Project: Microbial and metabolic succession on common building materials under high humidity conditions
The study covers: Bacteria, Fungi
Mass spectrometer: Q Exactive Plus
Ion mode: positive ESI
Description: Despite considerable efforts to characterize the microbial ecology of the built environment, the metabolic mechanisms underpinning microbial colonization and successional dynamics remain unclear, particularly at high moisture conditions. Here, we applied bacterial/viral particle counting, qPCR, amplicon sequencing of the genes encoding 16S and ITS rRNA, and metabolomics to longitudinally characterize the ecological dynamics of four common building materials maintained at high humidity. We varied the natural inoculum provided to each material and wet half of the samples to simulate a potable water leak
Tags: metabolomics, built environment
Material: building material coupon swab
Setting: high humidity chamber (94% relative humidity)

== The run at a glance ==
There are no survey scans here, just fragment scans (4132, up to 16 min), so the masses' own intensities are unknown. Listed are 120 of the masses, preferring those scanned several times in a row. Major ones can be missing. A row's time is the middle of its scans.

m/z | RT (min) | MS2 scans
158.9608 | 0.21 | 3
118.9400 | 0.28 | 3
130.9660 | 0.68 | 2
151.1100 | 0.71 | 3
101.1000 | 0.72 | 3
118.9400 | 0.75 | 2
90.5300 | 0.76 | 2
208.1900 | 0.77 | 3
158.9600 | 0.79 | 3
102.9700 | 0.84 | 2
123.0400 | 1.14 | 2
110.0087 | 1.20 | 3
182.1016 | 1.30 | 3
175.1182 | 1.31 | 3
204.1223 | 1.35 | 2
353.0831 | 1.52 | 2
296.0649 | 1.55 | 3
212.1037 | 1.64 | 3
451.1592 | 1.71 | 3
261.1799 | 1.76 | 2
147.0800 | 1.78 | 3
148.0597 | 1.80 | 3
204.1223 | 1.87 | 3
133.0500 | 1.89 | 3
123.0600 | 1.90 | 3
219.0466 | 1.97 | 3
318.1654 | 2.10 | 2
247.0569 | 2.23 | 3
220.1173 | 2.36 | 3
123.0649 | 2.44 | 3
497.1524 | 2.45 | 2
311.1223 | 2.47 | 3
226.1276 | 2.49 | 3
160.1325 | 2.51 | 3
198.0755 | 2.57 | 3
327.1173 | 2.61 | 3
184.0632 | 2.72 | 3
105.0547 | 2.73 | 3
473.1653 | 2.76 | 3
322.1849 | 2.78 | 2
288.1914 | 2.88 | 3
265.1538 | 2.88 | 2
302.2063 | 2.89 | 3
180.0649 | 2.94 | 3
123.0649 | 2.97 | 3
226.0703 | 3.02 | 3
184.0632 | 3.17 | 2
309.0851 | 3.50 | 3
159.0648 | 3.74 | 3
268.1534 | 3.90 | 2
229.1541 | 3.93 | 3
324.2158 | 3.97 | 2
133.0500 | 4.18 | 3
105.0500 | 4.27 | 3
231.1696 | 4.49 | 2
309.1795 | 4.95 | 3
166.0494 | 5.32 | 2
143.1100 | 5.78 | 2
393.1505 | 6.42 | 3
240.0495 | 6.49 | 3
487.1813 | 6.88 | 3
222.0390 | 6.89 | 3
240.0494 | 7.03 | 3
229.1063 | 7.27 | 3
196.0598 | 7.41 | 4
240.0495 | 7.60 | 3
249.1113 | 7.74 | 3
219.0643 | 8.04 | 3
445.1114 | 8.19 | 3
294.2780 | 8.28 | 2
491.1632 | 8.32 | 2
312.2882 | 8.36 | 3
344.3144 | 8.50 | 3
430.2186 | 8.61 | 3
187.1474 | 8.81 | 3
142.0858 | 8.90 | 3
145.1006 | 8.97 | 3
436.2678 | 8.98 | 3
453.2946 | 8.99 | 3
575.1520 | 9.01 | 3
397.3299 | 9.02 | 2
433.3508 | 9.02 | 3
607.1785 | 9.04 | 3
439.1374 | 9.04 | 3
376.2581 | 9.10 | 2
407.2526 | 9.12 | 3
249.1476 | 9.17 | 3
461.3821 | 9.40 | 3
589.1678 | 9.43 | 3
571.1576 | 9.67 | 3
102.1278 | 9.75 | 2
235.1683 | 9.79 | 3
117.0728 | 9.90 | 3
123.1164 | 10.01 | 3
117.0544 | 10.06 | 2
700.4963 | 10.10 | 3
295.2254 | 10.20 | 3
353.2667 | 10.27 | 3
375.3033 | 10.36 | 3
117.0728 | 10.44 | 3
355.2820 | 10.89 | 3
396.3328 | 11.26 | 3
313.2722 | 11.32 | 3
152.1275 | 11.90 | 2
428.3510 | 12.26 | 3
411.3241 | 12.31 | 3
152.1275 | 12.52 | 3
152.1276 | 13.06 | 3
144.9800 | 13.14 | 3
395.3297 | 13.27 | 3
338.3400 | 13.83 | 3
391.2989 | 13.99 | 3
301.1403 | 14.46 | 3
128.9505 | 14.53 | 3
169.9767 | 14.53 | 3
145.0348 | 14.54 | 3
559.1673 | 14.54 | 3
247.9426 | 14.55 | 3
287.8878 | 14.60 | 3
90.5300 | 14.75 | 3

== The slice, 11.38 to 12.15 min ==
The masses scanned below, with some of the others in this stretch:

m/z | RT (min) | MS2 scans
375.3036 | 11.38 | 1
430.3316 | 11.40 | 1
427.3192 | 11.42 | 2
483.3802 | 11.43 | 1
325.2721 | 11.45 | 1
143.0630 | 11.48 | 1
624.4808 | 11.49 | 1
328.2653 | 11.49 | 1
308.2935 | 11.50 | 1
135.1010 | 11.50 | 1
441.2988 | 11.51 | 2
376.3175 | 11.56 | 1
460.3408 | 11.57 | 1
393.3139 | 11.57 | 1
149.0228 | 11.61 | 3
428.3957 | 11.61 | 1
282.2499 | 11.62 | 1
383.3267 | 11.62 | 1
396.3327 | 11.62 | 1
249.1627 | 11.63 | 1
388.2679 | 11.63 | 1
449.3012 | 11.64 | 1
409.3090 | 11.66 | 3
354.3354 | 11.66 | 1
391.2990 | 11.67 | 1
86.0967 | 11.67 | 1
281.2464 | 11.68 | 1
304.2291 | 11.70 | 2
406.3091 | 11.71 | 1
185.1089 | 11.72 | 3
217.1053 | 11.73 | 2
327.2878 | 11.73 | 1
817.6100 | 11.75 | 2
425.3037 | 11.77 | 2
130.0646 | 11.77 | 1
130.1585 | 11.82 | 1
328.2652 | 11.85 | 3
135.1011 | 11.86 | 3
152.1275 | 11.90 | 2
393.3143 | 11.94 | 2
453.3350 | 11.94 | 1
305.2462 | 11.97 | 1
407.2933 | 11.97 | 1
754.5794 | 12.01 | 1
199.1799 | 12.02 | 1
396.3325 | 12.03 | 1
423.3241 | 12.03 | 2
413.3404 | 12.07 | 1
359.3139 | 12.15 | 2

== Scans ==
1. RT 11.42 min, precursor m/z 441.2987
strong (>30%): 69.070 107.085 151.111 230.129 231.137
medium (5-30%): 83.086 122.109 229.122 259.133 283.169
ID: Tentative composition C28H41O4+. Estimated probability 0.76.
Fragment ions:
- m/z 69.070 C5H9+
- m/z 83.086 C6H11+
- m/z 107.085 C8H11+
- m/z 151.111 C10H15O+
- m/z 229.122 C15H17O2+
- m/z 230.129 C15H18O2+•
- m/z 231.137 C15H19O2+
- m/z 259.133 C16H19O3+
- m/z 283.169 C19H23O2+

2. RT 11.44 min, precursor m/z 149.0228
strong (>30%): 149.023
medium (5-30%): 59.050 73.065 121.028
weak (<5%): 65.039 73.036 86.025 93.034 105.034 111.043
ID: Ion formula C8H5O3+; adduct and structure open.

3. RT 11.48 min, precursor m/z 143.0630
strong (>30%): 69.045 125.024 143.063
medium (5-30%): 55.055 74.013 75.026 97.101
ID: C6H11N2S+; most likely C6H10N2S as [M+H]+. No structure assigned. A better scan would help confirm this. Estimated probability 0.83.
Fragment ions:
- m/z 55.055 C4H7+ (loss of C2H4N2S)
- m/z 69.045 C3H5N2+ (loss of C3H6S)
- m/z 75.026 C3H7S+ (loss of C3H4N2)
- m/z 143.063 C6H11N2S+ (precursor)
Candidates for C6H10N2S [M+H]+, with the chance of each:
- 0.21 3-imidazol-1-ylpropane-1-thiol, SCCCn1ccnc1
- 0.03 1-imidazol-1-ylpropane-2-thiol, CC(S)Cn1ccnc1
- 0.76 other

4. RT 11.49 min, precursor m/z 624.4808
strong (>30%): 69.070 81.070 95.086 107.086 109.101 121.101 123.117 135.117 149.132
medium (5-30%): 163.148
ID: Tentative composition C36H66NO7+. Estimated probability 0.81.
Fragment ions:
- m/z 69.070 C5H9+
- m/z 81.070 C6H9+
- m/z 95.086 C7H11+
- m/z 107.086 C8H11+
- m/z 109.101 C8H13+
- m/z 121.101 C9H13+
- m/z 123.117 C9H15+
- m/z 135.117 C10H15+
- m/z 149.132 C11H17+
- m/z 163.148 C12H19+

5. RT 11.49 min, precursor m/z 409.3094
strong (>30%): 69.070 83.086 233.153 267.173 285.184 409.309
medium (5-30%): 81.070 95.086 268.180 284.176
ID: Ion formula C28H41O2+; adduct and structure open. Estimated probability 0.99.
Fragment ions:
- m/z 69.070 C5H9+
- m/z 81.070 C6H9+
- m/z 83.086 C6H11+
- m/z 95.086 C7H11+
- m/z 233.153 C15H21O2+
- m/z 267.173 C19H23O+
- m/z 284.176 C19H24O2+•
- m/z 285.184 C19H25O2+
- m/z 409.309 C28H41O2+ (precursor)

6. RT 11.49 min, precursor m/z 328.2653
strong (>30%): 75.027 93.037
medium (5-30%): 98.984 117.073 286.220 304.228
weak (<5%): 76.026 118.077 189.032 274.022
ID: Candidate ion formulas, none certain: C19H38NOS+, score 0.43.

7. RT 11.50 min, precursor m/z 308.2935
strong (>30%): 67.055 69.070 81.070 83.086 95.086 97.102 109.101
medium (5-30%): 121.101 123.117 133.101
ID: Ion formula C20H38NO+; adduct and structure open. Estimated probability 1.00.
Fragment ions:
- m/z 67.055 C5H7+
- m/z 69.070 C5H9+
- m/z 81.070 C6H9+
- m/z 83.086 C6H11+
- m/z 95.086 C7H11+
- m/z 97.102 C7H13+
- m/z 109.101 C8H13+
- m/z 121.101 C9H13+
- m/z 123.117 C9H15+
- m/z 133.101 C10H13+

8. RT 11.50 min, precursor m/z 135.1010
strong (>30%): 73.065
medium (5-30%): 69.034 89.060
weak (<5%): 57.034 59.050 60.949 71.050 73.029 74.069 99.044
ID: Likely 2-(2-Ethoxyethoxy)ethanol, CCOCCOCCO (C6H14O3, [M+H]+). Estimated probability 0.77.
Fragment ions:
- m/z 57.034 C3H5O+
- m/z 69.034 C4H5O+
- m/z 73.065 C4H9O+ (piece *CCOCC)
- m/z 89.060 C4H9O2+ (loss of C2H6O)
Candidates for C6H14O3 [M+H]+, with the chance of each:
- 0.77 2-(2-Ethoxyethoxy)ethanol, CCOCCOCCO
- 0.23 other

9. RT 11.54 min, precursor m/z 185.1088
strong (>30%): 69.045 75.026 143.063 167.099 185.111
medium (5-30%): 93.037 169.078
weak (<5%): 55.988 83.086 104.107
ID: Mass differences fit H2O to 167.099, C3H6 to 143.063.

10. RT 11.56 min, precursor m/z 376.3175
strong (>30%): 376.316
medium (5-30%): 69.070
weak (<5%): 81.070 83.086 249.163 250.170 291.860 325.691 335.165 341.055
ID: Tentative composition C22H43NNaO2+. Another ion of the same compound would help confirm this.

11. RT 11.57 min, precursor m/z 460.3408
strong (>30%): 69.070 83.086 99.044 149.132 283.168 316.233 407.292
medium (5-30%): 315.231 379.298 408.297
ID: C28H46NO4+; most likely C28H42O4 as [M+NH4]+. No structure assigned. Estimated probability 0.94.
Fragment ions:
- m/z 69.070 C5H9+
- m/z 83.086 C6H11+
- m/z 99.044 C5H7O2+
- m/z 149.132 C11H17+
- m/z 315.231 C21H31O2+
- m/z 379.298 C27H39O+
- m/z 407.292 C28H39O2+ (loss of 2 H2O + NH3)

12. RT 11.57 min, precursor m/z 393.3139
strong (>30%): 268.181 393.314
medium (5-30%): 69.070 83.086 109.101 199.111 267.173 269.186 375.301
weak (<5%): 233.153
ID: Ion formula C28H41O+; adduct and structure open. Estimated probability 0.95.
Fragment ions:
- m/z 69.070 C5H9+
- m/z 83.086 C6H11+
- m/z 109.101 C8H13+
- m/z 199.111 C14H15O+
- m/z 267.173 C19H23O+
- m/z 268.181 C19H24O+•
- m/z 393.314 C28H41O+ (precursor)

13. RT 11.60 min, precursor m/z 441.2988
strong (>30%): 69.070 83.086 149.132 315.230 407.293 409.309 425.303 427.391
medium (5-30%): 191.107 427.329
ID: Tentative composition C28H41O4+. Estimated probability 0.59.
Fragment ions:
- m/z 69.070 C5H9+
- m/z 83.086 C6H11+
- m/z 149.132 C11H17+
- m/z 191.107 C12H15O2+
- m/z 315.230 C21H31O2+

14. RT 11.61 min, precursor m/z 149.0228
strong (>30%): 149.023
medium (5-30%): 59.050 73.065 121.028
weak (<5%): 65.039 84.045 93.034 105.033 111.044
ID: Ion formula C8H5O3+; adduct and structure open.

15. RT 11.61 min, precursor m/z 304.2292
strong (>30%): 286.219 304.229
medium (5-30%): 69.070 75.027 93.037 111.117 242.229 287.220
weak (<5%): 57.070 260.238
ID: Mass differences fit H2O to 286.219. Candidate ion formulas, none certain: C16H34NO2S+, score 0.62. The first would be C16H33NO2S as [M+H]+. Under C16H34NO2S+: fragment formulas: 286.219 C16H32NOS+, 111.117 C8H15+, 93.037 C3H9OS+, 75.027 C3H7S+, 69.070 C5H9+, 57.070 C4H9+.

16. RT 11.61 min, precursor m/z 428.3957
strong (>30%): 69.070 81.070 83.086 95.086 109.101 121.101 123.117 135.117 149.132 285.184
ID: Small ions: 149.132 C11H17+, 135.117 C10H15+, 123.117 C9H15+, 121.101 C9H13+, 109.101 C8H13+, 95.086 C7H11+, 83.086 C6H11+, 81.070 C6H9+, 69.070 C5H9+.

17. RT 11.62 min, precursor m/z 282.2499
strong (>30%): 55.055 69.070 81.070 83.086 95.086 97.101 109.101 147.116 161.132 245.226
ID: Ion formula C18H33O2+; adduct and structure open. What was isolated is the M+1 isotope of that ion. Estimated probability 0.91.

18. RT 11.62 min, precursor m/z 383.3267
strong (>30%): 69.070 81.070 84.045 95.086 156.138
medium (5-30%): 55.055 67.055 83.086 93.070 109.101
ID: Small ions: 156.138 C9H18NO+, 109.101 C8H13+, 95.086 C7H11+, 93.070 C7H9+, 84.045 C4H6NO+, 83.086 C6H11+, 81.070 C6H9+, 69.070 C5H9+, 67.055 C5H7+. Candidate ion formulas, none certain: C22H43N2O3+, score 0.25.

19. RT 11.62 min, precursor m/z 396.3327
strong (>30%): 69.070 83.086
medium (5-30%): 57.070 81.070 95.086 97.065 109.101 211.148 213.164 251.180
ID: Small ions: 109.101 C8H13+, 97.065 C6H9O+, 95.086 C7H11+, 83.086 C6H11+, 81.070 C6H9+, 69.070 C5H9+, 57.070 C4H9+.

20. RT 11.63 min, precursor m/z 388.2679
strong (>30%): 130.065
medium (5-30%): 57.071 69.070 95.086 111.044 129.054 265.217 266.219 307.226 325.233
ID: Tentative composition C20H38NO6+. Estimated probability 0.70.
Fragment ions:
- m/z 57.071 C4H9+
- m/z 69.070 C5H9+
- m/z 95.086 C7H11+
- m/z 111.044 C6H7O2+
- m/z 129.054 C6H9O3+
- m/z 130.065 C9H8N+
- m/z 265.217 C17H29O2+
- m/z 307.226 C19H31O3+
Candidates for C20H34O6 [M+NH4]+, with the chance of each:
- 0.13 6-keto-PGF1a, CCCCCC(O)C=CC1C(O)CC(O)C1CC(=O)CCCCC(=O)O
- 0.87 other

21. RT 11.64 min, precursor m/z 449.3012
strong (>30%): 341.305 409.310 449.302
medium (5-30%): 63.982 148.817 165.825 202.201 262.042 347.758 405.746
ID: Ion formula C28H42NaO3+; adduct and structure open. Another ion of the same compound would help confirm this.

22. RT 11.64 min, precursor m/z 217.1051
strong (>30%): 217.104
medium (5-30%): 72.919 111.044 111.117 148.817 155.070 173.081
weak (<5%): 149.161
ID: Small ions: 155.070 C8H11O3+, 111.044 C6H7O2+.

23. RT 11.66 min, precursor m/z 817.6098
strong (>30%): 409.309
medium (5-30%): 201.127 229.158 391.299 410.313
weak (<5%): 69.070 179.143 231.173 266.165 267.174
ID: Tentative composition C56H81O4+. Another ion of the same compound would help confirm this. Estimated probability 0.82.
Fragment ions:
- m/z 69.070 C5H9+
- m/z 201.127 C14H17O+
- m/z 229.158 C16H21O+
- m/z 391.299 C28H39O+
- m/z 409.309 C28H41O2+

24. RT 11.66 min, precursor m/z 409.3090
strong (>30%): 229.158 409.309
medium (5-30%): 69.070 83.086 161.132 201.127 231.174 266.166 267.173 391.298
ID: Tentative composition C28H41O2+. Estimated probability 0.56.
Fragment ions:
- m/z 69.070 C5H9+
- m/z 83.086 C6H11+
- m/z 161.132 C12H17+
- m/z 201.127 C14H17O+
- m/z 229.158 C16H21O+
- m/z 231.174 C16H23O+
- m/z 266.166 C19H22O+•
- m/z 267.173 C19H23O+
- m/z 391.298 C28H39O+ (loss of H2O)
- m/z 409.309 C28H41O2+ (precursor)

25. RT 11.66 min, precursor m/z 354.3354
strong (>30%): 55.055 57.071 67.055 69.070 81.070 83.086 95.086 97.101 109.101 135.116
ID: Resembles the [M+H]+ spectrum of FA 22:1 amide (m/z 338.3417); the precursor differs by +O. That gives C22H43NO2 ([M+H]+). The scaffold is a hypothesis.
Fragment ions:
- m/z 55.055 C4H7+
- m/z 57.071 C4H9+
- m/z 67.055 C5H7+
- m/z 69.070 C5H9+
- m/z 81.070 C6H9+
- m/z 83.086 C6H11+
- m/z 95.086 C7H11+
- m/z 97.101 C7H13+
- m/z 109.101 C8H13+
- m/z 135.116 C10H15+

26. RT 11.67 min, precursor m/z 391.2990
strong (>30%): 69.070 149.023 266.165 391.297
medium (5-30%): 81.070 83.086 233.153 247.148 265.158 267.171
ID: Tentative composition C28H39O+. Another ion of the same compound would help confirm this. Estimated probability 0.60.
Fragment ions:
- m/z 69.070 C5H9+
- m/z 81.070 C6H9+
- m/z 83.086 C6H11+
- m/z 247.148 C19H19+
- m/z 265.158 C19H21O+
- m/z 266.165 C19H22O+•
- m/z 391.297 C28H39O+ (precursor)

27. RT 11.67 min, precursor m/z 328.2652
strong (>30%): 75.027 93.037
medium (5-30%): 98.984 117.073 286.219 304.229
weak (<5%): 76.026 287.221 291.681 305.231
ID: Mass differences fit C3H6 to 286.219. Candidate ion formulas, none certain: C19H38NOS+, score 0.50. The first would be C19H37NOS as [M+H]+. Under C19H38NOS+: fragment formulas: 286.219 C16H32NOS+, 117.073 C6H13S+, 93.037 C3H9OS+, 75.027 C3H7S+.

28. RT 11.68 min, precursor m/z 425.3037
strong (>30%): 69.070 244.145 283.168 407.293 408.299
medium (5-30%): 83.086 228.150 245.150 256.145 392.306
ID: Ion formula C28H41O3+; adduct and structure open. Estimated probability 1.00.
Fragment ions:
- m/z 69.070 C5H9+
- m/z 83.086 C6H11+
- m/z 228.150 C16H20O+•
- m/z 244.145 C16H20O2+•
- m/z 256.145 C17H20O2+•
- m/z 283.168 C19H23O2+
- m/z 407.293 C28H39O2+ (loss of H2O)

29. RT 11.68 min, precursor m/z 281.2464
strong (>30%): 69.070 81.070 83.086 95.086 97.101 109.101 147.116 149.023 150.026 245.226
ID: Ion formula C18H33O2+; adduct and structure open. Estimated probability 1.00. Likely class: Fatty Acyls.
Fragment ions:
- m/z 69.070 C5H9+
- m/z 81.070 C6H9+
- m/z 83.086 C6H11+
- m/z 95.086 C7H11+
- m/z 97.101 C7H13+
- m/z 109.101 C8H13+
- m/z 147.116 C11H15+
- m/z 245.226 C18H29+ (loss of 2 H2O)

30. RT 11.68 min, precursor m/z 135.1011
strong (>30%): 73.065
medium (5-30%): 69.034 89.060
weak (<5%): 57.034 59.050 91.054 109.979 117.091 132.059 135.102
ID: Likely 2-(2-Ethoxyethoxy)ethanol, CCOCCOCCO (C6H14O3, [M+H]+). Estimated probability 0.80. Likely class: Organooxygen compounds.
Fragment ions:
- m/z 69.034 C4H5O+
- m/z 73.065 C4H9O+ (piece *CCOCC)
- m/z 89.060 C4H9O2+ (loss of C2H6O)
- m/z 117.091 C6H13O2+ (loss of H2O)
- m/z 135.102 C6H15O3+ (precursor)
Candidates for C6H14O3 [M+H]+, with the chance of each:
- 0.80 2-(2-Ethoxyethoxy)ethanol, CCOCCOCCO
- 0.20 other

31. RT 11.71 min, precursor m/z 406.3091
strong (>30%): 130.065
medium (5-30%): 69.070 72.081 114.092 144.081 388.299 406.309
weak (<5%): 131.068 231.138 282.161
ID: C28H40NO+; most likely C28H39NO as [M+H]+. No structure assigned. Estimated probability 0.92.
Fragment ions:
- m/z 69.070 C5H9+
- m/z 72.081 C4H10N+
- m/z 114.092 C6H12NO+
- m/z 130.065 C9H8N+
- m/z 144.081 C10H10N+
- m/z 388.299 C28H38N+ (loss of H2O)
- m/z 406.309 C28H40NO+ (precursor)
Candidates for C28H39NO [M+H]+, with the chance of each:
- 0.20 Nominine, C=C1CCC2(C)C(C)CCC(O)C2(CCC=C(C)C)C1Cc1c[nH]c2ccccc12
- 0.07 CC(C)=CCCC1(C)C2=C(CCC1O)C(C)(Cc1c[nH]c3ccccc13)C(C)CC2
- 0.03 Emeniveol, C=C1C(Cc2c[nH]c3ccccc23)CCC2C1(C)CCC(O)C2(C)CCC=C(C)C
- 0.70 other

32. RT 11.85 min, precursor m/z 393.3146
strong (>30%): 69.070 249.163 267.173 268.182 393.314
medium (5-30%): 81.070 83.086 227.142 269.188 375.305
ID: Ion formula C28H41O+; adduct and structure open. Estimated probability 0.96. Likely class: Steroids and steroid derivatives.
Fragment ions:
- m/z 69.070 C5H9+
- m/z 81.070 C6H9+
- m/z 83.086 C6H11+
- m/z 227.142 C16H19O+
- m/z 249.163 C19H21+
- m/z 267.173 C19H23O+
- m/z 268.182 C19H24O+•
- m/z 375.305 C28H39+ (loss of H2O)
- m/z 393.314 C28H41O+ (precursor)

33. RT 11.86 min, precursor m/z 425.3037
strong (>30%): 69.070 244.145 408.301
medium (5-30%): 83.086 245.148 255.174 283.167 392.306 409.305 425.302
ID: Ion formula C28H41O3+; adduct and structure open. Estimated probability 1.00.
Fragment ions:
- m/z 69.070 C5H9+
- m/z 83.086 C6H11+
- m/z 244.145 C16H20O2+•
- m/z 255.174 C18H23O+
- m/z 408.301 C28H40O2+•
- m/z 425.302 C28H41O3+ (precursor)

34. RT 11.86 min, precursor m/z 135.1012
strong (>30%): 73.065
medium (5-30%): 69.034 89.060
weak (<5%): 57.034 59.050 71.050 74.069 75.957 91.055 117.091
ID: Ion formula C6H15O3+; adduct and structure open. Estimated probability 1.00. Likely class: Organooxygen compounds.
Fragment ions:
- m/z 57.034 C3H5O+
- m/z 69.034 C4H5O+
- m/z 73.065 C4H9O+ (loss of C2H6O2)
- m/z 89.060 C4H9O2+ (loss of C2H6O)

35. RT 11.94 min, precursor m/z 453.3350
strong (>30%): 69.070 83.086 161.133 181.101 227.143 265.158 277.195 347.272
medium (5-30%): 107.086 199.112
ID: Tentative composition C30H45O3+. Estimated probability 0.88.
Fragment ions:
- m/z 69.070 C5H9+
- m/z 83.086 C6H11+
- m/z 107.086 C8H11+
- m/z 161.133 C12H17+
- m/z 181.101 C14H13+
- m/z 199.112 C14H15O+
- m/z 227.143 C16H19O+
- m/z 265.158 C19H21O+
- m/z 277.195 C21H25+
- m/z 347.272 C26H35+

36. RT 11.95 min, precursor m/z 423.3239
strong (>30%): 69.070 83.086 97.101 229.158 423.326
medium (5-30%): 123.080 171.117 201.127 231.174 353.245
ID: Tentative composition C29H43O2+. Estimated probability 0.89. Likely class: Steroids and steroid derivatives.
Fragment ions:
- m/z 69.070 C5H9+
- m/z 83.086 C6H11+
- m/z 97.101 C7H13+
- m/z 123.080 C8H11O+
- m/z 171.117 C13H15+
- m/z 201.127 C14H17O+
- m/z 229.158 C16H21O+
- m/z 231.174 C16H23O+
- m/z 423.326 C29H43O2+ (precursor)

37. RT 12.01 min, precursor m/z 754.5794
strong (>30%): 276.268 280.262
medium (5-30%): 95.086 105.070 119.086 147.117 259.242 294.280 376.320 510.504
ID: C43H80NO9+; most likely C43H79NO9 as [M+H]+. No structure assigned. Estimated probability 0.90.
Fragment ions:
- m/z 95.086 C7H11+
- m/z 105.070 C8H9+
- m/z 119.086 C9H11+
- m/z 147.117 C11H15+
- m/z 259.242 C19H31+
- m/z 276.268 C19H34N+
- m/z 280.262 C18H34NO+
- m/z 294.280 C19H36NO+
- m/z 376.320 C24H42NO2+
- m/z 510.504 C36H64N+

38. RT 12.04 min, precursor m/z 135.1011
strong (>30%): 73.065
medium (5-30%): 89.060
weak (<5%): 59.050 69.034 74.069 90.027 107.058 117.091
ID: Ion formula C6H15O3+; adduct and structure open. Estimated probability 1.00. Likely class: Organooxygen compounds.
Fragment ions:
- m/z 73.065 C4H9O+ (loss of C2H6O2)
- m/z 89.060 C4H9O2+ (loss of C2H6O)

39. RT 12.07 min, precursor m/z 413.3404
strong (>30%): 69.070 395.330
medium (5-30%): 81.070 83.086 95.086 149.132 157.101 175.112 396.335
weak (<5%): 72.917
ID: Ion formula C28H45O2+; adduct and structure open. Estimated probability 0.98.
Fragment ions:
- m/z 69.070 C5H9+
- m/z 81.070 C6H9+
- m/z 83.086 C6H11+
- m/z 95.086 C7H11+
- m/z 149.132 C11H17+
- m/z 157.101 C12H13+
- m/z 175.112 C12H15O+
- m/z 395.330 C28H43O+ (loss of H2O)

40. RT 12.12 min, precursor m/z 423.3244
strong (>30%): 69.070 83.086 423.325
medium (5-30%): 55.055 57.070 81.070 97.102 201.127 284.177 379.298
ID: Ion formula C29H43O2+; adduct and structure open. Estimated probability 0.95.
Fragment ions:
- m/z 55.055 C4H7+
- m/z 57.070 C4H9+
- m/z 69.070 C5H9+
- m/z 81.070 C6H9+
- m/z 83.086 C6H11+
- m/z 97.102 C7H13+
- m/z 201.127 C14H17O+
- m/z 284.177 C19H24O2+•
- m/z 379.298 C27H39O+ (loss of C2H4O)
- m/z 423.325 C29H43O2+ (precursor)

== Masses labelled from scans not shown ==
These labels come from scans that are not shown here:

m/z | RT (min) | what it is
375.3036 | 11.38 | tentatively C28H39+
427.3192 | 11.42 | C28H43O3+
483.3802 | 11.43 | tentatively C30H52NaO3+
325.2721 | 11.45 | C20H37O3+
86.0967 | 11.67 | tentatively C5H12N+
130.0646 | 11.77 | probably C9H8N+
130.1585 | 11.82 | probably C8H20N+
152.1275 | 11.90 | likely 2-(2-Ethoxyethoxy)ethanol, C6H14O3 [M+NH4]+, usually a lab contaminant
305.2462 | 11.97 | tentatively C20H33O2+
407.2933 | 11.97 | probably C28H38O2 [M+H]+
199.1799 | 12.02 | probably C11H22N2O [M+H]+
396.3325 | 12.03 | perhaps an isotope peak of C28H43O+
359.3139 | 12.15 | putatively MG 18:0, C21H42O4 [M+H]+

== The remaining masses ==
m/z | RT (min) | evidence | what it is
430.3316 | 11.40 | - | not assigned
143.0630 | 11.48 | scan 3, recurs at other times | probably C6H10N2S [M+H]+ (perhaps background, or a peak's tail)
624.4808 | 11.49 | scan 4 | tentatively C36H66NO7+
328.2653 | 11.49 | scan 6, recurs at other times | not assigned (perhaps background, or a peak's tail)
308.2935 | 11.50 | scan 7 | C20H38NO+
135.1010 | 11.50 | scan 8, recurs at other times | likely 2-(2-Ethoxyethoxy)ethanol, C6H14O3 [M+H]+, usually a lab contaminant (perhaps background, or a peak's tail)
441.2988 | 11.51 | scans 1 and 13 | tentatively C28H41O4+
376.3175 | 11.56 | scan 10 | tentatively C22H43NNaO2+
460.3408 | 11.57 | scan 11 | probably C28H42O4 [M+NH4]+
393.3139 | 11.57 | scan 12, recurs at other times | C28H41O+ (perhaps background, or a peak's tail)
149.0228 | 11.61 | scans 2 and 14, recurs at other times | probably C8H5O3+ (perhaps background, or a peak's tail)
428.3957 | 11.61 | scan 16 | not assigned
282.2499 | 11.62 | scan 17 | perhaps an isotope peak of C18H33O2+
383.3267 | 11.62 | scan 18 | not assigned
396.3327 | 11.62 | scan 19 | not assigned
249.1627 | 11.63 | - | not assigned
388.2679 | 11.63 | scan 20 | tentatively C20H38NO6+
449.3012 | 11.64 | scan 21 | probably C28H42NaO3+
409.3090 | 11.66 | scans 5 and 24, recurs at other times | C28H41O2+ (perhaps background, or a peak's tail)
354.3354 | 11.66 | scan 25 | probably C22H43NO2 [M+H]+
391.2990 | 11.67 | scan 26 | tentatively C28H39O+
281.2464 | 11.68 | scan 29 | C18H33O2+
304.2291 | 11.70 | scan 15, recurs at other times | not assigned (perhaps background, or a peak's tail)
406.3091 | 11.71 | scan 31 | probably C28H39NO [M+H]+
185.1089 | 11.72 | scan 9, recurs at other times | not assigned (perhaps background, or a peak's tail)
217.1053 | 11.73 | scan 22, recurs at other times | not assigned (perhaps background, or a peak's tail)
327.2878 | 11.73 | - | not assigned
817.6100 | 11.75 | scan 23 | tentatively C56H81O4+
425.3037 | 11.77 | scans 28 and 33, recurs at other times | C28H41O3+ (perhaps background, or a peak's tail)
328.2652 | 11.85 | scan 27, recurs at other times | not assigned (perhaps background, or a peak's tail)
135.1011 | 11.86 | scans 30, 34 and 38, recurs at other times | likely 2-(2-Ethoxyethoxy)ethanol, C6H14O3 [M+H]+, usually a lab contaminant (perhaps background, or a peak's tail)
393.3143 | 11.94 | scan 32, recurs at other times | C28H41O+ (perhaps background, or a peak's tail)
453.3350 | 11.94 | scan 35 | tentatively C30H45O3+
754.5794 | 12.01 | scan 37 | probably C43H79NO9 [M+H]+
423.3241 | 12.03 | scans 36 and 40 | tentatively C29H43O2+
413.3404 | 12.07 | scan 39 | C28H45O2+